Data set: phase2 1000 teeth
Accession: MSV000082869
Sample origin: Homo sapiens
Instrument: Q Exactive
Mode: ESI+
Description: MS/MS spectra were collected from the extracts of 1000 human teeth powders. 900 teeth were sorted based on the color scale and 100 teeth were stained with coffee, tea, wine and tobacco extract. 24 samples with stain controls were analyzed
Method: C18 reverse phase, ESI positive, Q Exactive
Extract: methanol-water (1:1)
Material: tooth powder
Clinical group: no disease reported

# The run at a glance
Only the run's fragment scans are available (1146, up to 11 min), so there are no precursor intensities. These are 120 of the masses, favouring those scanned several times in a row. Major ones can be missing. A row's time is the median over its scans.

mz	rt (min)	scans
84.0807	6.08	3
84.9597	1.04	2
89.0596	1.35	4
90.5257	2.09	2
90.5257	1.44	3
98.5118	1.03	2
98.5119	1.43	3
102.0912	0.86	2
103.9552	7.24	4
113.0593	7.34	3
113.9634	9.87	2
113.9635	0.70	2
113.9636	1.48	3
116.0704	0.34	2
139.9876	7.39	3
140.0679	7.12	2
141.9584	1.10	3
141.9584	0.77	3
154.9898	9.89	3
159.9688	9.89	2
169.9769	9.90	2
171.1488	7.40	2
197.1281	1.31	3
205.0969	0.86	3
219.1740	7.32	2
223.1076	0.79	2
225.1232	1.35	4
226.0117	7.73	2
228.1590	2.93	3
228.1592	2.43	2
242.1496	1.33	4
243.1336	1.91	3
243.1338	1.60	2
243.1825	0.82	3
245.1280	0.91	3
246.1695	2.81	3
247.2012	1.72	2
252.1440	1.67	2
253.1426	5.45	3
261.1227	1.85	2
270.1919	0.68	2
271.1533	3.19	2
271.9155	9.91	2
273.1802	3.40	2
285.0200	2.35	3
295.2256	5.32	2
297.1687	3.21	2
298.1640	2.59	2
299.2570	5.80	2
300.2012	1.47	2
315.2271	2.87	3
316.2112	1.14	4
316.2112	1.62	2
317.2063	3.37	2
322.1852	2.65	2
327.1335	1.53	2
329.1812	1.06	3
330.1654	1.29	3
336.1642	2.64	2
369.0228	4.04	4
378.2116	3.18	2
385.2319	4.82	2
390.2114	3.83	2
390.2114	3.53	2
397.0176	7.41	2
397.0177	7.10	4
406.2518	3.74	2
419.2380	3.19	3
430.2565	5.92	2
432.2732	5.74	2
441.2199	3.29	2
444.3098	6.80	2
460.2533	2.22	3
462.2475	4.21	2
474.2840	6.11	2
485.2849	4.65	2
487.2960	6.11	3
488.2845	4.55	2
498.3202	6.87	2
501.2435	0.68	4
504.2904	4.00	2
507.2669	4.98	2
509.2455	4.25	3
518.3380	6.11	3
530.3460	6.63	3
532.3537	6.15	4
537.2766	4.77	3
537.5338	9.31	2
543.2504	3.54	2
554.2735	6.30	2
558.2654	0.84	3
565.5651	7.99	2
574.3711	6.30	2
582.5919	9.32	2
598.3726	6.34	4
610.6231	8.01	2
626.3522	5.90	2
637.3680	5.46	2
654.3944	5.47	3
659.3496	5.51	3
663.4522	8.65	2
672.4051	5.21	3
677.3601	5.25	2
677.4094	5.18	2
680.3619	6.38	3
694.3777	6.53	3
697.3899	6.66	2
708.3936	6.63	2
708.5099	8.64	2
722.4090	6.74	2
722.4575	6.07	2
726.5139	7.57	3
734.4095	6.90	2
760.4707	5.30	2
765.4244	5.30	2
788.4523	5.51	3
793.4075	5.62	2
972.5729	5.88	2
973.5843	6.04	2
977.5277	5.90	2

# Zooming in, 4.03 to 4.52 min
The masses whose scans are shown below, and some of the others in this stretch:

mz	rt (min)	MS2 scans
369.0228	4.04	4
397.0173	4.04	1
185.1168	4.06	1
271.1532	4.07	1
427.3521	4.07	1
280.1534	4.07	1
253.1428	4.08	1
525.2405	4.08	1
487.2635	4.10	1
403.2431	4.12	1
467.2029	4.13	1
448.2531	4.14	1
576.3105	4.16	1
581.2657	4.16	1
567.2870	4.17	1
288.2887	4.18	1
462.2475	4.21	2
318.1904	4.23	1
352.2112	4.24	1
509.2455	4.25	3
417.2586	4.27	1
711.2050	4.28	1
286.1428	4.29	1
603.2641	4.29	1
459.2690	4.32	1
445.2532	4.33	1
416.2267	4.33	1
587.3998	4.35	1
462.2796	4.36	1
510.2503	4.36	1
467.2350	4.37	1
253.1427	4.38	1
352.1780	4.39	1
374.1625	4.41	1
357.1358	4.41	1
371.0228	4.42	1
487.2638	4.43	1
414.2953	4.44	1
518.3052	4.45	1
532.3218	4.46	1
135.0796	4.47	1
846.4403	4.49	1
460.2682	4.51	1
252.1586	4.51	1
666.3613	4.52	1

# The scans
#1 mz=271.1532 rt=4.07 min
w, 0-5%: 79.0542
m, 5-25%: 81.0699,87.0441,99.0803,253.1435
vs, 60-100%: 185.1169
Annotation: Ion formula C14H23O5+; adduct and structure open. Estimated probability 1.00.
Peaks: m/z 253.1435 C14H21O4+ (H2O lost) | m/z 185.1169 C10H17O3+ (C4H6O2 lost) | m/z 99.0803 C6H11O+ | m/z 87.0441 C4H7O2+ | m/z 81.0699 C6H9+

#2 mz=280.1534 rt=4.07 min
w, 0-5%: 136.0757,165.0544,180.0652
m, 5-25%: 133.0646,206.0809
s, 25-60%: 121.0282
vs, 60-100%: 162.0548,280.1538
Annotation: Ion formula probably C15H22NO4+. Estimated probability 0.52.
Peaks: m/z 280.1538 precursor | m/z 206.0809 C11H12NO3+ (C4H10O lost) | m/z 180.0652 C9H10NO3+ | m/z 165.0544 C9H9O3+ | m/z 162.0548 C9H8NO2+ | m/z 133.0646 C9H9O+ | m/z 121.0282 C7H5O2+

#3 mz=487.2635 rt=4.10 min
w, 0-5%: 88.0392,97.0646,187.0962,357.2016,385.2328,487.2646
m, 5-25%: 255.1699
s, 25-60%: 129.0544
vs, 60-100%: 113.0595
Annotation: C23H39N2O9+; most likely C23H38N2O9 as [M+H]+. No structure assigned. Estimated probability 0.97. Class: Carboxylic acids and derivatives.
Peaks: m/z 487.2646 precursor | m/z 255.1699 C13H23N2O3+ | m/z 129.0544 C6H9O3+ | m/z 113.0595 C6H9O2+

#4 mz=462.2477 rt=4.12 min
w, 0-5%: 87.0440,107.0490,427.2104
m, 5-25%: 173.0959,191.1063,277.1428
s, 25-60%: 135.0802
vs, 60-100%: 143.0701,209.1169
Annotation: C25H36NO7+; most likely C25H32O7 as [M+NH4]+. No structure assigned. Estimated probability 0.99.
Peaks: m/z 277.1428 C16H21O4+ | m/z 209.1169 C12H17O3+ | m/z 191.1063 C12H15O2+ | m/z 173.0959 C12H13O+ | m/z 143.0701 C7H11O3+ | m/z 135.0802 C9H11O+
Ranked candidates for C25H32O7 [M+NH4]+: C=C(C)C(=O)OCC(O)COc1ccc(C(C)(C)c2ccc(OCC(O)CO)cc2)cc1 (in silico): 23% | none of these: 77%

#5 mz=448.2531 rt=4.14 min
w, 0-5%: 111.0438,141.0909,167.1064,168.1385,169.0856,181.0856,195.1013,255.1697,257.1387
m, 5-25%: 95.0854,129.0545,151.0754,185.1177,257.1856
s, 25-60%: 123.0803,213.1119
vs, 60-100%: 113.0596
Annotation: C21H38NO9+; most likely C21H34O9 as [M+NH4]+. No structure assigned. Estimated probability 0.97. Class: Carboxylic acids and derivatives.
Peaks: m/z 213.1119 C11H17O4+ | m/z 195.1013 C11H15O3+ | m/z 185.1177 C10H17O3+ | m/z 167.1064 C10H15O2+ | m/z 151.0754 C9H11O2+ | m/z 141.0909 C8H13O2+ | m/z 129.0545 C6H9O3+ | m/z 123.0803 C8H11O+ | m/z 113.0596 C6H9O2+ | m/z 95.0854 C7H11+

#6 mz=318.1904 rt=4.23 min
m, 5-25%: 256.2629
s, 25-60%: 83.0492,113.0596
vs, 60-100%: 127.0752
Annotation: C15H28NO6+; most likely C15H24O6 as [M+NH4]+. No structure assigned. Estimated probability 0.97.
Peaks: m/z 127.0752 C7H11O2+ | m/z 113.0596 C6H9O2+ | m/z 83.0492 C5H7O+
Ranked candidates for C15H24O6 [M+NH4]+: C=C(C)C(=O)OCCOCCOCCOC(=O)C(C)=CC (in silico): 21% | none of these: 79%

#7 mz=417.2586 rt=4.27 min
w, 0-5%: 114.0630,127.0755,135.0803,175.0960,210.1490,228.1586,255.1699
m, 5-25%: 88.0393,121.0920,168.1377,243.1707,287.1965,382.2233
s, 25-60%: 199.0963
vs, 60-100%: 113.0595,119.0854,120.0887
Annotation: Low-mass fragments fit 119.0854 C9H11+, 113.0595 C6H9O2+, 88.0393 C3H6NO2+. Formula candidates: C20H37N2O7+ 0.41. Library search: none.

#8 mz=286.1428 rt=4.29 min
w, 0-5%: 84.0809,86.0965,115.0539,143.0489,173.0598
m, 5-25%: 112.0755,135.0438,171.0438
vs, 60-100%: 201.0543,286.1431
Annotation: Piperine, C17H19NO3, [M+H]+, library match (level 2). SMILES O=C(C=CC=Cc1ccc2c(c1)OCO2)N1CCCCC1.
Peaks: m/z 286.1431 precursor | m/z 201.0543 C12H9O3+ (*C(=O)C=CC=Cc1ccc2c(c1)OCO2) | m/z 173.0598 C11H9O2+ (*C=CC=Cc1ccc2c(c1)OCO2) | m/z 171.0438 C11H7O2+ | m/z 143.0489 C10H7O+ | m/z 135.0438 C8H7O2+ | m/z 115.0539 C9H7+ | m/z 112.0755 C6H10NO+ (*C(=O)N1CCCCC1) | m/z 86.0965 C5H12N+ (*N1CCCCC1) | m/z 84.0809 C5H10N+ tetrahydropyridinium (piperidine type)

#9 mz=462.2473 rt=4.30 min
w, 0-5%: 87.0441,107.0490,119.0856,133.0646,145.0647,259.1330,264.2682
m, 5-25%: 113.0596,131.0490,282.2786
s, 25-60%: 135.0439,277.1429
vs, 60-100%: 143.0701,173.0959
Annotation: C25H36NO7+; most likely C25H32O7 as [M+NH4]+. No structure assigned. Estimated probability 0.99. Class: Benzene and substituted derivatives.
Peaks: m/z 277.1429 C16H21O4+ | m/z 173.0959 C12H13O+ | m/z 143.0701 C7H11O3+ | m/z 135.0439 C8H7O2+ | m/z 131.0490 C9H7O+ | m/z 113.0596 C6H9O2+ | m/z 87.0441 C4H7O2+
Ranked candidates for C25H32O7 [M+NH4]+: C=C(C)C(=O)OCC(O)COc1ccc(C(C)(C)c2ccc(OCC(O)CO)cc2)cc1 (in silico): 22% | none of these: 78%

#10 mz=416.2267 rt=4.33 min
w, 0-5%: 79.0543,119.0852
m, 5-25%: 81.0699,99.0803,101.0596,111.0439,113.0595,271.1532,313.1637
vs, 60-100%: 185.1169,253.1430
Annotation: Ion formula probably C20H34NO8+. Estimated probability 0.73.
Peaks: m/z 313.1637 C16H25O6+ | m/z 271.1532 C14H23O5+ | m/z 253.1430 C14H21O4+ | m/z 185.1169 C10H17O3+ | m/z 119.0852 C9H11+ | m/z 113.0595 C6H9O2+ | m/z 111.0439 C6H7O2+ | m/z 101.0596 C5H9O2+ | m/z 99.0803 C6H11O+ | m/z 81.0699 C6H9+

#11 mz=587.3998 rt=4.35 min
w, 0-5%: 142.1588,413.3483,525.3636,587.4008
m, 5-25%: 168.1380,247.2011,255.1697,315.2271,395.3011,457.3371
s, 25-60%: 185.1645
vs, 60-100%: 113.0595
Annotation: C29H55N4O8+; most likely C29H54N4O8 as [M+H]+. No structure assigned. Estimated probability 0.89. Class: Carboxylic acids and derivatives.
Peaks: m/z 587.4008 precursor | m/z 525.3636 C27H49N4O6+ (C2H6O2 lost) | m/z 457.3371 C23H45N4O5+ | m/z 315.2271 C16H31N2O4+ | m/z 255.1697 C13H23N2O3+ | m/z 247.2011 C12H27N2O3+ | m/z 185.1645 C10H21N2O+ | m/z 168.1380 C10H18NO+ | m/z 113.0595 C6H9O2+

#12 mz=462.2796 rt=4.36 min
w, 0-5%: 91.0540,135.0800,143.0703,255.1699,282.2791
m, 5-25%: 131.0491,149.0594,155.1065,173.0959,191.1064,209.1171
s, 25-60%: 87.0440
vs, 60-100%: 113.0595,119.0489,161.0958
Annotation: C21H40N3O8+; most likely C21H36N2O8 as [M+NH4]+. No structure assigned. This ion alone may not settle the call. Estimated probability 0.75.
Peaks: m/z 209.1171 C12H17O3+ | m/z 191.1064 C12H15O2+ | m/z 173.0959 C12H13O+ | m/z 161.0958 C11H13O+ | m/z 155.1065 C9H15O2+ | m/z 149.0594 C9H9O2+ | m/z 143.0703 C7H11O3+ | m/z 131.0491 C9H7O+ | m/z 119.0489 C8H7O+ | m/z 113.0595 C6H9O2+ | m/z 91.0540 C7H7+ | m/z 87.0440 C4H7O2+

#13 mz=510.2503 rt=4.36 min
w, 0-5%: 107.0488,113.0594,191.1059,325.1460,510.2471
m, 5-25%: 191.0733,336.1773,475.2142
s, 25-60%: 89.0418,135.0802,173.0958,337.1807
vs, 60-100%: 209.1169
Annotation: Ion formula probably C23H38N2NaO9+. The selected precursor is its M+1 isotope peak. Estimated probability 0.72.

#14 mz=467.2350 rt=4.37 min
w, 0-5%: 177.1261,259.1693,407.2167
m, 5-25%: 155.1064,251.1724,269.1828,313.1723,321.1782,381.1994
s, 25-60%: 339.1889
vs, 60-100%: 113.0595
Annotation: Elutes with scan 12, and together they fit one molecule, C21H36N2O8, as [M+NH4]+ there and [M+Na]+ here. That would make the ion C21H36N2NaO8+.
Peaks: m/z 381.1994 C17H30N2NaO6+ (C4H6O2 lost) | m/z 339.1889 C15H28N2NaO5+ | m/z 321.1782 C15H26N2NaO4+ | m/z 313.1723 C13H26N2NaO5+ | m/z 269.1828 C12H26N2NaO3+ | m/z 251.1724 C12H24N2NaO2+ | m/z 155.1064 C9H15O2+ | m/z 113.0595 C6H9O2+

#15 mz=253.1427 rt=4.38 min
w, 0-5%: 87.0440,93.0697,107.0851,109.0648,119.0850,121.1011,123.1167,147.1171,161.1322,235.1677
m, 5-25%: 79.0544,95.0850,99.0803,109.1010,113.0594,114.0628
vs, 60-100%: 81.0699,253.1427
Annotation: Ion formula C14H21O4+; adduct and structure open. Estimated probability 1.00.
Peaks: m/z 253.1427 precursor | m/z 121.1011 C9H13+ | m/z 119.0850 C9H11+ | m/z 113.0594 C6H9O2+ | m/z 109.1010 C8H13+ | m/z 99.0803 C6H11O+ | m/z 95.0850 C7H11+ | m/z 87.0440 C4H7O2+ | m/z 81.0699 C6H9+ | m/z 79.0544 C6H7+

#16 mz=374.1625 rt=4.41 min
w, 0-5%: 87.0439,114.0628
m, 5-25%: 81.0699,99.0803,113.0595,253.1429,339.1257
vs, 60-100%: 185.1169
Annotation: C17H28NO6S+; most likely C17H24O6S as [M+NH4]+. No structure assigned. Estimated probability 0.89. Class: Benzene and substituted derivatives.
Peaks: m/z 339.1257 C17H23O5S+ (H2O + NH3 lost) | m/z 253.1429 C14H21O4+ | m/z 185.1169 C10H17O3+ | m/z 113.0595 C6H9O2+ | m/z 99.0803 C6H11O+ | m/z 81.0699 C6H9+

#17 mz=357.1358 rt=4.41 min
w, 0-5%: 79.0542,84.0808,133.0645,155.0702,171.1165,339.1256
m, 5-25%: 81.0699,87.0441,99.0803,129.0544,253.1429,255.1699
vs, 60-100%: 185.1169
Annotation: Comes out with scan 16, and together they fit one molecule, C17H24O6S, as [M+NH4]+ there and [M+H]+ here. That would make the ion C17H25O6S+.
Peaks: m/z 253.1429 C14H21O4+ | m/z 185.1169 C10H17O3+ | m/z 171.1165 C13H15+ | m/z 129.0544 C6H9O3+ | m/z 99.0803 C6H11O+ | m/z 87.0441 C4H7O2+ | m/z 81.0699 C6H9+
Ranked candidates for C17H24O6S [M+H]+: Cc1ccc(S(=O)(=O)OCC2(CO)CCC3(CC2)OCCO3)cc1: 34% | CC(=O)C1(C)C(C)OC(C)(COS(=O)(=O)c2ccc(C)cc2)C1O: 12% | Cc1ccc(S(=O)(=O)OCC2CC(O)CC3(CCCCO3)O2)cc1: 8% | CCOC(=O)C(C=O)(CC)CCCOS(=O)(=O)c1ccc(C)cc1: 5% | CCCCCC(OS(=O)(=O)c1ccc(C)cc1)=C(OC)C(=O)OC: 3% | none of these: 38%

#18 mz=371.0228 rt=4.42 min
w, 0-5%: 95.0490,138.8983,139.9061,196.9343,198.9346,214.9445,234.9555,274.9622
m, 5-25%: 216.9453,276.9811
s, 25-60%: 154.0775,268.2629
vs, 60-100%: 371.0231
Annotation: Reads as inorganic or metal-containing ion. This scan alone may not settle the call. Estimated probability 0.78.

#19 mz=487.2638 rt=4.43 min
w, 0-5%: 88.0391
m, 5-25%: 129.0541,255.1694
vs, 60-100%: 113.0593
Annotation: Ion formula C23H39N2O9+; adduct and structure open. Estimated probability 0.99.
Peaks: m/z 255.1694 C13H23N2O3+ | m/z 129.0541 C6H9O3+ | m/z 113.0593 C6H9O2+

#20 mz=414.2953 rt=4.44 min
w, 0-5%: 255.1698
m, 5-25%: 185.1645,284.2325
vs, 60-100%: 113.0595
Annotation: Ion formula probably C21H40N3O5+. Estimated probability 0.61.
Peaks: m/z 284.2325 C15H30N3O2+ | m/z 185.1645 C10H21N2O+ | m/z 113.0595 C6H9O2+

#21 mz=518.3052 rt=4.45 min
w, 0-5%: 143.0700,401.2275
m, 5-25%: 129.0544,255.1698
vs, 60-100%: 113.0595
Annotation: C24H44N3O9+; most likely C24H40N2O9 as [M+NH4]+. No structure assigned. Estimated probability 0.86. Class: Carboxylic acids and derivatives.
Peaks: m/z 255.1698 C13H23N2O3+ | m/z 129.0544 C6H9O3+ | m/z 113.0595 C6H9O2+

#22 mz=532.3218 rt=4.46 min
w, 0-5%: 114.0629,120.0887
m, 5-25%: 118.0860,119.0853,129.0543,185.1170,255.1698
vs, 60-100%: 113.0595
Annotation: Ion formula probably C25H46N3O9+. Estimated probability 0.51.
Peaks: m/z 255.1698 C13H23N2O3+ | m/z 185.1170 C10H17O3+ | m/z 129.0543 C6H9O3+ | m/z 119.0853 C9H11+ | m/z 118.0860 C5H12NO2+ | m/z 113.0595 C6H9O2+

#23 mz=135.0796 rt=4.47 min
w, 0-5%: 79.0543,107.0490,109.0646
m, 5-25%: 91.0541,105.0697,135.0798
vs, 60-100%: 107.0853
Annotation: C9H11O+; most likely C9H10O as [M+H]+. No structure assigned. Estimated probability 0.88. Class: Benzene and substituted derivatives.
Peaks: m/z 135.0798 precursor | m/z 109.0646 C7H9O+ (C2H2 lost) | m/z 107.0853 C8H11+ (CO lost) | m/z 105.0697 C8H9+ (CH2O lost) | m/z 91.0541 C7H7+ (C2H4O lost)
Ranked candidates for C9H10O [M+H]+: 3,4-Dimethylbenzaldehyde, Cc1ccc(C=O)cc1C: 15% | 2,4-Dimethylbenzaldehyde, Cc1ccc(C=O)c(C)c1: 7% | 3,5-Dimethylbenzaldehyde, Cc1cc(C)cc(C=O)c1: 4% | none of these: 74%

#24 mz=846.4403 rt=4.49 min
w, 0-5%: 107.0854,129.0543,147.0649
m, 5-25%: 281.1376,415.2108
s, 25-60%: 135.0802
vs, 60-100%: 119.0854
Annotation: Ion formula probably C48H64NO12+. This ion alone may not settle the call. Estimated probability 0.66.
Peaks: m/z 415.2108 C24H31O6+ | m/z 281.1376 C15H21O5+ | m/z 135.0802 C9H11O+ | m/z 119.0854 C9H11+ | m/z 107.0854 C8H11+

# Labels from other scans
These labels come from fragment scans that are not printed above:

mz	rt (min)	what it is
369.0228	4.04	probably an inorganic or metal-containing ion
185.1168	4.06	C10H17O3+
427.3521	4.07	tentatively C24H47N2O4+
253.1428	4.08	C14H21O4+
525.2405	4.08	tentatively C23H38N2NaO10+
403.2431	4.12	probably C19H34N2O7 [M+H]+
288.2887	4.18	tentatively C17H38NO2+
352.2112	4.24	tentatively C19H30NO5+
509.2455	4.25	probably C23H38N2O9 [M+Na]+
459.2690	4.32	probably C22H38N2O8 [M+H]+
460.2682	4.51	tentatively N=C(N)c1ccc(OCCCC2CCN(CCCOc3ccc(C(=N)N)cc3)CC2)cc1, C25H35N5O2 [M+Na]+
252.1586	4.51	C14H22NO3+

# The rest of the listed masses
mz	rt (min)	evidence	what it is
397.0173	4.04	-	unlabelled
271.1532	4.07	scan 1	C14H23O5+
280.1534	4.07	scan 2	tentatively C15H22NO4+
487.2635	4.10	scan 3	probably C23H38N2O9 [M+H]+
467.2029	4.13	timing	probably [M+Na]+ of the molecule that gives 462.2475 (C25H32O7)
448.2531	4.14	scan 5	probably C21H34O9 [M+NH4]+
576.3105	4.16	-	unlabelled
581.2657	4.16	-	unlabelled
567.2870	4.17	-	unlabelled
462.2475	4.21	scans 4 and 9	probably C25H32O7 [M+NH4]+
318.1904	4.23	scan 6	probably C15H24O6 [M+NH4]+
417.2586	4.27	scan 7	unlabelled
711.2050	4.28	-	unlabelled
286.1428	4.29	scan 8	putatively Piperine, C17H19NO3 [M+H]+
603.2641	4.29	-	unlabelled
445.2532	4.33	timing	probably [M+H]+ of the molecule that gives 462.2796 (C21H36N2O8)
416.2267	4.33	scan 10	tentatively C20H34NO8+
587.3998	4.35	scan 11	probably C29H54N4O8 [M+H]+
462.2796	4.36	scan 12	probably C21H36N2O8 [M+NH4]+
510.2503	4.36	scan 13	perhaps an isotope peak of C23H38N2NaO9+
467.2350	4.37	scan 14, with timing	probably [M+Na]+ of the molecule that gives 462.2796 (C21H36N2O8)
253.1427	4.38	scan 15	C14H21O4+
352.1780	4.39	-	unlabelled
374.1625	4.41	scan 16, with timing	probably [M+NH4]+ of the molecule that gives 357.1358 (C17H24O6S)
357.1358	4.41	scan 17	probably C17H24O6S [M+H]+
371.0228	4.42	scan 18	probably an inorganic or metal-containing ion
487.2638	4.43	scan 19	C23H39N2O9+
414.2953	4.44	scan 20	tentatively C21H40N3O5+
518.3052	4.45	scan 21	probably C24H40N2O9 [M+NH4]+
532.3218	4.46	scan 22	tentatively C25H46N3O9+
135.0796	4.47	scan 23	probably C9H10O [M+H]+
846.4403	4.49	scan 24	tentatively C48H64NO12+
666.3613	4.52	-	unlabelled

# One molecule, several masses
- At 4.21 min, 2 masses probably come from one molecule, C25H32O7: 462.2475 [M+NH4]+ and 467.2029 [M+Na]+.
- At 4.36 min, 3 masses probably come from one molecule, C21H36N2O8: 462.2796 [M+NH4]+, 445.2532 [M+H]+ and 467.2350 [M+Na]+.
- At 4.41 min, 2 masses probably come from one molecule, C17H24O6S: 357.1358 [M+H]+ and 374.1625 [M+NH4]+.